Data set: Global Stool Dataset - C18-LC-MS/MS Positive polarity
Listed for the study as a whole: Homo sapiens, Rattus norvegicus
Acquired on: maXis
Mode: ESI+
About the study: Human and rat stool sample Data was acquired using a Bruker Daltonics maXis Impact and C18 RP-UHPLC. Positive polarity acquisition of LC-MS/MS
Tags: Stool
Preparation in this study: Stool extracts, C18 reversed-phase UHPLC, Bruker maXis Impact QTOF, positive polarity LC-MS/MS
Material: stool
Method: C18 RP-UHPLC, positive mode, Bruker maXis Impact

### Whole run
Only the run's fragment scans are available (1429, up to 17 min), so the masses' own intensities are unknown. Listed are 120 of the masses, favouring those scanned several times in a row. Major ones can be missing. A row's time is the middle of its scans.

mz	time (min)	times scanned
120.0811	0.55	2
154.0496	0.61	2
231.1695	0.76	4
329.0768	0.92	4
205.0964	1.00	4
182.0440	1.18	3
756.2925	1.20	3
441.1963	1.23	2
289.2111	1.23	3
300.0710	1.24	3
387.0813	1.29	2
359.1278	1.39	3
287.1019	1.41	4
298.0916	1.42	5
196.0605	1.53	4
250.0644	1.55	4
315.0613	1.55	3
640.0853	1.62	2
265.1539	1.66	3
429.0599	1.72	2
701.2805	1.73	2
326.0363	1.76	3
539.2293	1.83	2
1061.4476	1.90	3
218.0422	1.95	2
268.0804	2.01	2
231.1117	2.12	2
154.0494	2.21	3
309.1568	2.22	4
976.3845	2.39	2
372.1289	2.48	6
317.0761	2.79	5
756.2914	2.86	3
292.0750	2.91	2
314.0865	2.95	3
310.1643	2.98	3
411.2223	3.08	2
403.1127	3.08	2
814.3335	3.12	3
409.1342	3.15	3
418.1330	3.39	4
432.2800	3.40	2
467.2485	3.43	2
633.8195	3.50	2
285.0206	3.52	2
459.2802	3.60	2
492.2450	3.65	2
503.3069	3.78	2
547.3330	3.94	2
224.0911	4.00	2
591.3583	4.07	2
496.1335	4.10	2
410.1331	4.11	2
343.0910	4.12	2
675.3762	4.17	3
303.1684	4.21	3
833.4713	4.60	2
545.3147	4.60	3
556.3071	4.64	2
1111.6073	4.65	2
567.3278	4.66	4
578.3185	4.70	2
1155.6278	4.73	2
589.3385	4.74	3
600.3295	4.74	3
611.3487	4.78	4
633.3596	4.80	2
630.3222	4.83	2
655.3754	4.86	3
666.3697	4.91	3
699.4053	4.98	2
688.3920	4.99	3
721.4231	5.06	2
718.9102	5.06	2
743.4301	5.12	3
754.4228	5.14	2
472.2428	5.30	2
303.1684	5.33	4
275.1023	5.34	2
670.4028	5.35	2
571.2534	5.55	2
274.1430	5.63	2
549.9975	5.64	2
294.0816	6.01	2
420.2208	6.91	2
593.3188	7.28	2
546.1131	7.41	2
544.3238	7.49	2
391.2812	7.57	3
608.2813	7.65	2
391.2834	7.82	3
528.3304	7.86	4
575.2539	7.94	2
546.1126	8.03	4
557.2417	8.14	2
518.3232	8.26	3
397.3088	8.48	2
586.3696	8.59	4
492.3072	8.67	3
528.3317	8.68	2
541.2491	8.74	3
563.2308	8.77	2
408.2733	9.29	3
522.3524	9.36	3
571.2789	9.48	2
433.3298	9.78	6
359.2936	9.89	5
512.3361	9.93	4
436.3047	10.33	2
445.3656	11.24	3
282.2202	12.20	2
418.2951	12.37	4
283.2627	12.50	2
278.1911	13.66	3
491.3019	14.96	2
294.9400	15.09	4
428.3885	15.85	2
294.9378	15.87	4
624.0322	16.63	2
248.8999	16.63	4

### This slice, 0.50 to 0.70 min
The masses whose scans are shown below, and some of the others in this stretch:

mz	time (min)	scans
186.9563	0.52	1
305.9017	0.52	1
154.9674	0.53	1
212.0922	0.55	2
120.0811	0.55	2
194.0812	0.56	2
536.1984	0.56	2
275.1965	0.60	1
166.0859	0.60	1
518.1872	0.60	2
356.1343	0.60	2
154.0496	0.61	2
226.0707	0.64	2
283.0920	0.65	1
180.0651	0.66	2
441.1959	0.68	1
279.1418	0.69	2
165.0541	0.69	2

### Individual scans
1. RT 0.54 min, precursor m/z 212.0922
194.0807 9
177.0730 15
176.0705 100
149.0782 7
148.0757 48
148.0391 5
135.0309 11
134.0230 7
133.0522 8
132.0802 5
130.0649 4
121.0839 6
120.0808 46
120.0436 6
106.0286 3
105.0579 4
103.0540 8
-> C10H14NO4+; most likely C10H13NO4 as [M+H]+. No structure assigned. Confidence 1.00. Likely class: Benzene and substituted derivatives.
Ranked candidates for C10H13NO4 [M+H]+: CC(O)CNc1cc(C(=O)O)ccc1O, p=0.17 | CC(O)CNc1c(O)cccc1C(=O)O, p=0.10 | CC(O)CNc1ccc(O)c(C(=O)O)c1 (in silico), p=0.07 | none of these, p=0.66
Fragment ions: 103.0540: C8H7+ | 120.0436: C7H6NO+ (C3H8O3 lost) | 120.0808: C8H10N+ (C2H4O4 lost) | 130.0649: C9H8N+ | 132.0802: C9H10N+ (CH4O4 lost) | 134.0230: C7H4NO2+ | 148.0391: C8H6NO2+ | 148.0757: C9H10NO+ (CH2O2 + H2O lost) | 176.0705: C10H10NO2+ (2 H2O lost) | 194.0807: C10H12NO3+ (H2O lost)

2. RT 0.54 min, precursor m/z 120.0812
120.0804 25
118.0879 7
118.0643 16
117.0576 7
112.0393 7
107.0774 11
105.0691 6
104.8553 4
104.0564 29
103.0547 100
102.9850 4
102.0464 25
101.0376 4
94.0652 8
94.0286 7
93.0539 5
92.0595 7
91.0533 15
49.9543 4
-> Composition C8H10N+; not identified further. Possibly formed in the source. Confidence 1.00.
Fragment ions: 91.0533: C7H7+ (CH3N lost) | 94.0652: C6H8N+ (C2H2 lost) | 103.0547: C8H7+ (NH3 lost) | 120.0804: C8H10N+ (precursor)

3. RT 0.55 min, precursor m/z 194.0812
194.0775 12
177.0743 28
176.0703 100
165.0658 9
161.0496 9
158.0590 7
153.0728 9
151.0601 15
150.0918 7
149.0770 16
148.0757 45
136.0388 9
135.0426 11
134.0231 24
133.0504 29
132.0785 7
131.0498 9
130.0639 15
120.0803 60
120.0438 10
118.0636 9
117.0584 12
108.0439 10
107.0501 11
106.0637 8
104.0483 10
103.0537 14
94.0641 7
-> Appears at about the same time as scan 1, and together they fit one molecule, C10H13NO4, as [M+H]+ there and [M+H-H2O]+ here. The ion is then C10H12NO3+.
Fragment ions: 94.0641: C6H8N+ | 103.0537: C8H7+ (C2H5NO3 lost) | 104.0483: C7H6N+ (C3H6O3 lost) | 106.0637: C7H8N+ (C3H4O3 lost) | 107.0501: C7H7O+ (C3H5NO2 lost) | 108.0439: C6H6NO+ (C4H6O2 lost) | 118.0636: C8H8N+ (C2H4O3 lost) | 120.0438: C7H6NO+ (C3H6O2 lost) | 120.0803: C8H10N+ (C2H2O3 lost) | 130.0639: C9H8N+ (CH2O2 + H2O lost) | 131.0498: C9H7O+ (CH5NO2 lost) | 132.0785: C9H10N+ (CH2O3 lost) | 134.0231: C7H4NO2+ (C3H8O lost) | 135.0426: C8H7O2+ (C2H5NO lost) | 136.0388: C7H6NO2+ (C3H6O lost) | 148.0757: C9H10NO+ (CH2O2 lost) | 150.0918: C9H12NO+ (CO2 lost) | 158.0590: C10H8NO+ (2 H2O lost) | 176.0703: C10H10NO2+ (H2O lost)

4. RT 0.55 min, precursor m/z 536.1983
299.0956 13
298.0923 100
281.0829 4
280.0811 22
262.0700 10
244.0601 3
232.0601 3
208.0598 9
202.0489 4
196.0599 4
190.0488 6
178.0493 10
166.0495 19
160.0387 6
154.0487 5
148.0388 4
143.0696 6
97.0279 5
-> Candidate ion formulas, none certain: C22H34NO14+ 0.66. Under C22H34NO14+: peaks explained: 298.0923 C13H16NO7+, 280.0811 C13H14NO6+, 262.0700 C13H12NO5+, 208.0598 C10H10NO4+, 196.0599 C9H10NO4+, 190.0488 C10H8NO3+, 178.0493 C9H8NO3+, 166.0495 C8H8NO3+, 160.0387 C9H6NO2+, 154.0487 C7H8NO3+, 148.0388 C8H6NO2+, 143.0696 C7H11O3+, 97.0279 C5H5O2+.

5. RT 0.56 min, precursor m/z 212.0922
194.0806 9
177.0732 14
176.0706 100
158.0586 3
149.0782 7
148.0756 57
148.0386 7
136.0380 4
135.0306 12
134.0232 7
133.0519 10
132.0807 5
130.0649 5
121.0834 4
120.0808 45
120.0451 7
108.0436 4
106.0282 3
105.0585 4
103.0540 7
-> Composition C10H14NO4+; not identified further. Confidence 1.00. Likely class: Benzene and substituted derivatives.
Fragment ions: 103.0540: C8H7+ | 108.0436: C6H6NO+ | 120.0451: C7H6NO+ (C3H8O3 lost) | 120.0808: C8H10N+ (C2H4O4 lost) | 130.0649: C9H8N+ | 132.0807: C9H10N+ (CH4O4 lost) | 134.0232: C7H4NO2+ | 148.0386: C8H6NO2+ | 148.0756: C9H10NO+ (CH2O2 + H2O lost) | 176.0706: C10H10NO2+ (2 H2O lost) | 194.0806: C10H12NO3+ (H2O lost)

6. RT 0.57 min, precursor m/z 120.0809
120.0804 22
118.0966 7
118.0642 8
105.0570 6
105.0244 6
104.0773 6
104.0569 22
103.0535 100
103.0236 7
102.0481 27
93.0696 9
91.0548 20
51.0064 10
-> Composition C8H10N+; not identified further. This scan alone may not settle the call. Confidence 0.90.
Fragment ions: 91.0548: C7H7+ (CH3N lost) | 93.0696: C7H9+ (HCN lost) | 103.0535: C8H7+ (NH3 lost) | 120.0804: C8H10N+ (precursor)

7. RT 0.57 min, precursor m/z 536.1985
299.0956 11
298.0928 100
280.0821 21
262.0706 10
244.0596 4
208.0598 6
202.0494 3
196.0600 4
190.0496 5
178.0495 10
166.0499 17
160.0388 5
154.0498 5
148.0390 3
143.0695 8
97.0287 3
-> Candidate ion formulas, none certain: C22H34NO14+ 0.71. Under C22H34NO14+: assigned ions: 298.0928 C13H16NO7+, 280.0821 C13H14NO6+, 262.0706 C13H12NO5+, 208.0598 C10H10NO4+, 190.0496 C10H8NO3+, 178.0495 C9H8NO3+, 166.0499 C8H8NO3+, 160.0388 C9H6NO2+, 154.0498 C7H8NO3+, 143.0695 C7H11O3+.

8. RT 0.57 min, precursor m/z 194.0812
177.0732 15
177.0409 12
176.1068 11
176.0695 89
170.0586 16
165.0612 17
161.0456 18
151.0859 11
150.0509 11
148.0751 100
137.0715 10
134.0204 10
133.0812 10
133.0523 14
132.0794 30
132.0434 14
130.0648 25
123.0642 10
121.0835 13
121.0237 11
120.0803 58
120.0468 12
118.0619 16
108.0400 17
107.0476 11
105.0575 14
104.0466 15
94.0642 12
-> Elutes with scan 1, and the two masses fit one molecule, C10H13NO4, as [M+H]+ there and [M+H-H2O]+ here. The ion is then C10H12NO3+.
Ranked candidates for C10H11NO3 [M+H]+: Cn1ccc2c(c1=O)C(=O)OC2(C)C, p=0.08 | prop-2-enyl 5-amino-2-hydroxybenzoate, C=CCOC(=O)c1cc(N)ccc1O, p=0.04 | none of these, p=0.88
Fragment ions: 94.0642: C6H8N+ | 107.0476: C7H7O+ (C3H5NO2 lost) | 120.0803: C8H10N+ (C2H2O3 lost) | 130.0648: C9H8N+ (CH2O2 + H2O lost) | 132.0434: C8H6NO+ (C2H6O2 lost) | 132.0794: C9H10N+ (CH2O3 lost) | 148.0751: C9H10NO+ (CH2O2 lost) | 176.0695: C10H10NO2+ (H2O lost)

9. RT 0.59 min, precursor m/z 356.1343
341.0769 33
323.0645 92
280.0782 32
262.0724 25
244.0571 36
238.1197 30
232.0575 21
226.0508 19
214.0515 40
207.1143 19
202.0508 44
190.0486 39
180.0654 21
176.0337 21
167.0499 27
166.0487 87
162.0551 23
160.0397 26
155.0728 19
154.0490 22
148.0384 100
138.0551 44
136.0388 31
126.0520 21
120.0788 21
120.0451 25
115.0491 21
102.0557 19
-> Fragments with one fitting formula: 102.0557 C4H8NO2+.

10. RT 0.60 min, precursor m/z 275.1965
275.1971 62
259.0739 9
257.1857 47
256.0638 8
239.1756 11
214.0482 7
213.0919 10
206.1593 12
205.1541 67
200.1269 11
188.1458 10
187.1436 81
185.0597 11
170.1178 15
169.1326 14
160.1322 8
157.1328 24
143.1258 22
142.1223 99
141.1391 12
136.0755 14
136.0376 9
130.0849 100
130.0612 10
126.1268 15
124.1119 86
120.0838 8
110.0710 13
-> C13H27N2O4+; most likely C13H26N2O4 as [M+H]+. No structure assigned. Confidence 0.88.
Fragment ions: 124.1119: C8H14N+ | 126.1268: C8H16N+ | 130.0849: C6H12NO2+ | 136.0376: C7H6NO2+ | 136.0755: C8H10NO+ | 141.1391: C8H17N2+ | 142.1223: C8H16NO+ | 157.1328: C8H17N2O+ | 160.1322: C8H18NO2+ | 169.1326: C9H17N2O+ | 170.1178: C9H16NO2+ | 187.1436: C9H19N2O2+ (C4H8O2 lost) | 200.1269: C10H18NO3+ (C3H9NO lost) | 205.1541: C9H21N2O3+ (C4H6O lost) | 239.1756: C13H23N2O2+ (2 H2O lost) | 257.1857: C13H25N2O3+ (H2O lost) | 275.1971: C13H27N2O4+ (precursor)

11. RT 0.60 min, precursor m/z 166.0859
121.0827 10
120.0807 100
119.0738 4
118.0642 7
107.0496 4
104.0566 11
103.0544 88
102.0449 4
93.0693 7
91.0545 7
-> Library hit: Phenylalanine; C9H11NO2; [M+H]+; NC(Cc1ccccc1)C(=O)O. Regioisomers cannot be ruled out by MS2.
Fragment ions: 91.0545: C7H7+ benzyl/tropylium | 93.0693: C7H9+ (piece *Cc1ccccc1) | 103.0544: C8H7+ (CH5NO2 lost) | 107.0496: C7H7O+ (C2H5NO lost) | 118.0642: C8H8N+ (CH4O2 lost) | 120.0807: C8H10N+ phenylalanine immonium

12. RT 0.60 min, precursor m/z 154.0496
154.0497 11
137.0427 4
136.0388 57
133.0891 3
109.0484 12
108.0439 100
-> C7H8NO3+; most likely C7H7NO3 as [M+H]+. No structure assigned. This scan alone may not settle the call. Confidence 0.86.
Fragment ions: 108.0439: C6H6NO+ (CH2O2 lost) | 136.0388: C7H6NO2+ (H2O lost) | 154.0497: C7H8NO3+ (precursor)

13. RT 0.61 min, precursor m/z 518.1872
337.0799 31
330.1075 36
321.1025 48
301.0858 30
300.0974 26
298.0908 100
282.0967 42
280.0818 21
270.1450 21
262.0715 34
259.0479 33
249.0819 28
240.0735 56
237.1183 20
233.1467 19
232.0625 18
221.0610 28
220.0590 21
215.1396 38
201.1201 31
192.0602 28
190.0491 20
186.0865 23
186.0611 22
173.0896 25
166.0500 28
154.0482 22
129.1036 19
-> No annotation.

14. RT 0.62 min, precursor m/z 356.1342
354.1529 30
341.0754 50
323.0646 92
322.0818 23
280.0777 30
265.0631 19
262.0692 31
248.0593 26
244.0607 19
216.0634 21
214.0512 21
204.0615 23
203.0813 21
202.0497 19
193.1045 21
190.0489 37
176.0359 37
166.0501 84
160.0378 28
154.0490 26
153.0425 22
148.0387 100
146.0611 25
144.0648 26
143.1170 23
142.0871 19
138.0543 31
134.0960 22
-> Fragments with one fitting formula: 142.0871 C7H12NO2+, 134.0960 C9H12N+.

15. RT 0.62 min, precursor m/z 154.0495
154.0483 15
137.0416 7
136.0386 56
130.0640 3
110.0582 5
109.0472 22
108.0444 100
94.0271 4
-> C7H8NO3+; most likely C7H7NO3 as [M+H]+. No structure assigned. This scan alone may not settle the call. Confidence 0.86.
Fragment ions: 108.0444: C6H6NO+ (CH2O2 lost) | 110.0582: C6H8NO+ (CO2 lost) | 136.0386: C7H6NO2+ (H2O lost) | 154.0483: C7H8NO3+ (precursor)

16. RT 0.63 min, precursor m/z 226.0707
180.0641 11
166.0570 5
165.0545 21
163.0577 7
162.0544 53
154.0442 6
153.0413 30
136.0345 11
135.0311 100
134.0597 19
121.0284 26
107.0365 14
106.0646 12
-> C10H12NO5+; most likely C10H11NO5 as [M+H]+. No structure assigned. Confidence 1.00.
Ranked candidates for C10H11NO5 [M+H]+: CC(Nc1c(O)cccc1C(=O)O)C(=O)O, p=0.18 | CC(Nc1cc(C(=O)O)ccc1O)C(=O)O, p=0.08 | 5-[[(1S)-1-carboxyethyl]amino]-2-hydroxybenzoic acid, CC(Nc1ccc(O)c(C(=O)O)c1)C(=O)O, p=0.05 | none of these, p=0.69
Fragment ions: 106.0646: C7H8N+ | 121.0284: C7H5O2+ | 134.0597: C8H8NO+ (C2H4O4 lost) | 162.0544: C9H8NO2+ (CH2O2 + H2O lost) | 165.0545: C9H9O3+ (CH3NO2 lost) | 180.0641: C9H10NO3+ (CH2O2 lost)

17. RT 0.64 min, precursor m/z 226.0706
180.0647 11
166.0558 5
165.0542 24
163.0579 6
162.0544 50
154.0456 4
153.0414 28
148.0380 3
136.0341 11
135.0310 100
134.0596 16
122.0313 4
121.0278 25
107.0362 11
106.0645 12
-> C10H12NO5+; most likely C10H11NO5 as [M+H]+. No structure assigned. Confidence 1.00.
Ranked candidates for C10H11NO5 [M+H]+: CC(Nc1c(O)cccc1C(=O)O)C(=O)O, p=0.18 | CC(Nc1cc(C(=O)O)ccc1O)C(=O)O, p=0.08 | 5-[[(1S)-1-carboxyethyl]amino]-2-hydroxybenzoic acid, CC(Nc1ccc(O)c(C(=O)O)c1)C(=O)O, p=0.05 | none of these, p=0.69
Fragment ions: 106.0645: C7H8N+ | 121.0278: C7H5O2+ | 134.0596: C8H8NO+ (C2H4O4 lost) | 162.0544: C9H8NO2+ (CH2O2 + H2O lost) | 165.0542: C9H9O3+ (CH3NO2 lost) | 180.0647: C9H10NO3+ (CH2O2 lost)

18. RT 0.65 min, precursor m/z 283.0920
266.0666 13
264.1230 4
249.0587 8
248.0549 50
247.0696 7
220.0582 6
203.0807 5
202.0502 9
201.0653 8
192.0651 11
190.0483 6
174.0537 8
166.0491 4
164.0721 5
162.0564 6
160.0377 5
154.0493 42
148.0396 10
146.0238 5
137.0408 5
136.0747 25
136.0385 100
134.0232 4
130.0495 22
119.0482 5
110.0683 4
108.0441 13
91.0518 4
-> C12H15N2O6+; most likely C12H14N2O6 as [M+H]+. No structure assigned. Confidence 0.98. Likely class: Carboxylic acids and derivatives.
Fragment ions: 108.0441: C6H6NO+ | 119.0482: C8H7O+ | 130.0495: C5H8NO3+ | 136.0385: C7H6NO2+ | 136.0747: C8H10NO+ | 148.0396: C8H6NO2+ | 154.0493: C7H8NO3+ | 160.0377: C9H6NO2+ | 166.0491: C8H8NO3+ | 174.0537: C10H8NO2+ | 190.0483: C10H8NO3+ (C2H7NO3 lost) | 192.0651: C10H10NO3+ (C2H5NO3 lost) | 201.0653: C11H9N2O2+ | 202.0502: C11H8NO3+ | 203.0807: C11H11N2O2+ (CH4O4 lost) | 220.0582: C11H10NO4+ (CH5NO2 lost) | 247.0696: C12H11N2O4+ (2 H2O lost) | 248.0549: C12H10NO5+ (H2O + NH3 lost) | 266.0666: C12H12NO6+ (NH3 lost)

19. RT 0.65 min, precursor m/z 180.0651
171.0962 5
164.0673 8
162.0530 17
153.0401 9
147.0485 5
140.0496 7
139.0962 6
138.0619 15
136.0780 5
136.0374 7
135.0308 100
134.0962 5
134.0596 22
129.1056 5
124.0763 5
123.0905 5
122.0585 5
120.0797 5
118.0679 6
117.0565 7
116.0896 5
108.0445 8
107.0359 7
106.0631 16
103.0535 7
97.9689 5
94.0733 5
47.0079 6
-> Composition C9H10NO3+; not identified further. Confidence 0.99.
Fragment ions: 103.0535: C8H7+ (CH3NO3 lost) | 106.0631: C7H8N+ (C2H2O3 lost) | 108.0445: C6H6NO+ (C3H4O2 lost) | 122.0585: C7H8NO+ (C2H2O2 lost) | 124.0763: C7H10NO+ (C2O2 lost) | 134.0596: C8H8NO+ (CH2O2 lost) | 136.0374: C7H6NO2+ (C2H4O lost) | 162.0530: C9H8NO2+ (H2O lost)

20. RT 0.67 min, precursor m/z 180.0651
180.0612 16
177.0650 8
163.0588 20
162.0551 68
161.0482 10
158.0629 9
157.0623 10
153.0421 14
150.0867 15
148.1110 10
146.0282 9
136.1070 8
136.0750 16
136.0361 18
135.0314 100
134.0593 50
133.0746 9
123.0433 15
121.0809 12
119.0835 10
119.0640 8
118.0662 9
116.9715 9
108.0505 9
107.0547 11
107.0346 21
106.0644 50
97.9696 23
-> C9H10NO3+; most likely C9H9NO3 as [M+H]+. No structure assigned. Confidence 0.86.
Ranked candidates for C9H9NO3 [M+H]+: O=C(O)CCC(=O)c1cccnc1, p=0.18 | O=Cc1c(C(=O)O)cc2n1CCC2 (in silico), p=0.05 | none of these, p=0.77
Fragment ions: 106.0644: C7H8N+ (C2H2O3 lost) | 118.0662: C8H8N+ (CH2O3 lost) | 123.0433: C7H7O2+ (C2H3NO lost) | 134.0593: C8H8NO+ (CH2O2 lost) | 136.0750: C8H10NO+ (CO2 lost) | 162.0551: C9H8NO2+ (H2O lost)

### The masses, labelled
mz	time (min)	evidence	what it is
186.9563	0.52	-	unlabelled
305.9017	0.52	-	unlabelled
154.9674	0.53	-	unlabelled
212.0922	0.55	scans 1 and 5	probably C10H13NO4 [M+H]+
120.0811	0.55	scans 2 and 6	C8H10N+
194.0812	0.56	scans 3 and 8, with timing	probably [M+H-H2O]+ of the molecule that gives 212.0922 (C10H13NO4)
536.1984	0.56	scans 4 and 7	unlabelled
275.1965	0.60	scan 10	probably C13H26N2O4 [M+H]+
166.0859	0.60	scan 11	putatively Phenylalanine, C9H11NO2 [M+H]+
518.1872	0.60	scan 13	unlabelled
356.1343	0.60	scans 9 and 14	unlabelled
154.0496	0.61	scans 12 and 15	probably C7H7NO3 [M+H]+
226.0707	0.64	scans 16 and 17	probably C10H11NO5 [M+H]+
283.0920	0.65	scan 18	probably C12H14N2O6 [M+H]+
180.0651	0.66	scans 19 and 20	probably C9H9NO3 [M+H]+
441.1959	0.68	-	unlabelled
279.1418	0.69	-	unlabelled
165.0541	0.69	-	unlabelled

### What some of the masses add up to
- At 0.55 min, 2 masses probably come from one molecule, C10H13NO4: 212.0922 [M+H]+ and 194.0812 [M+H-H2O]+.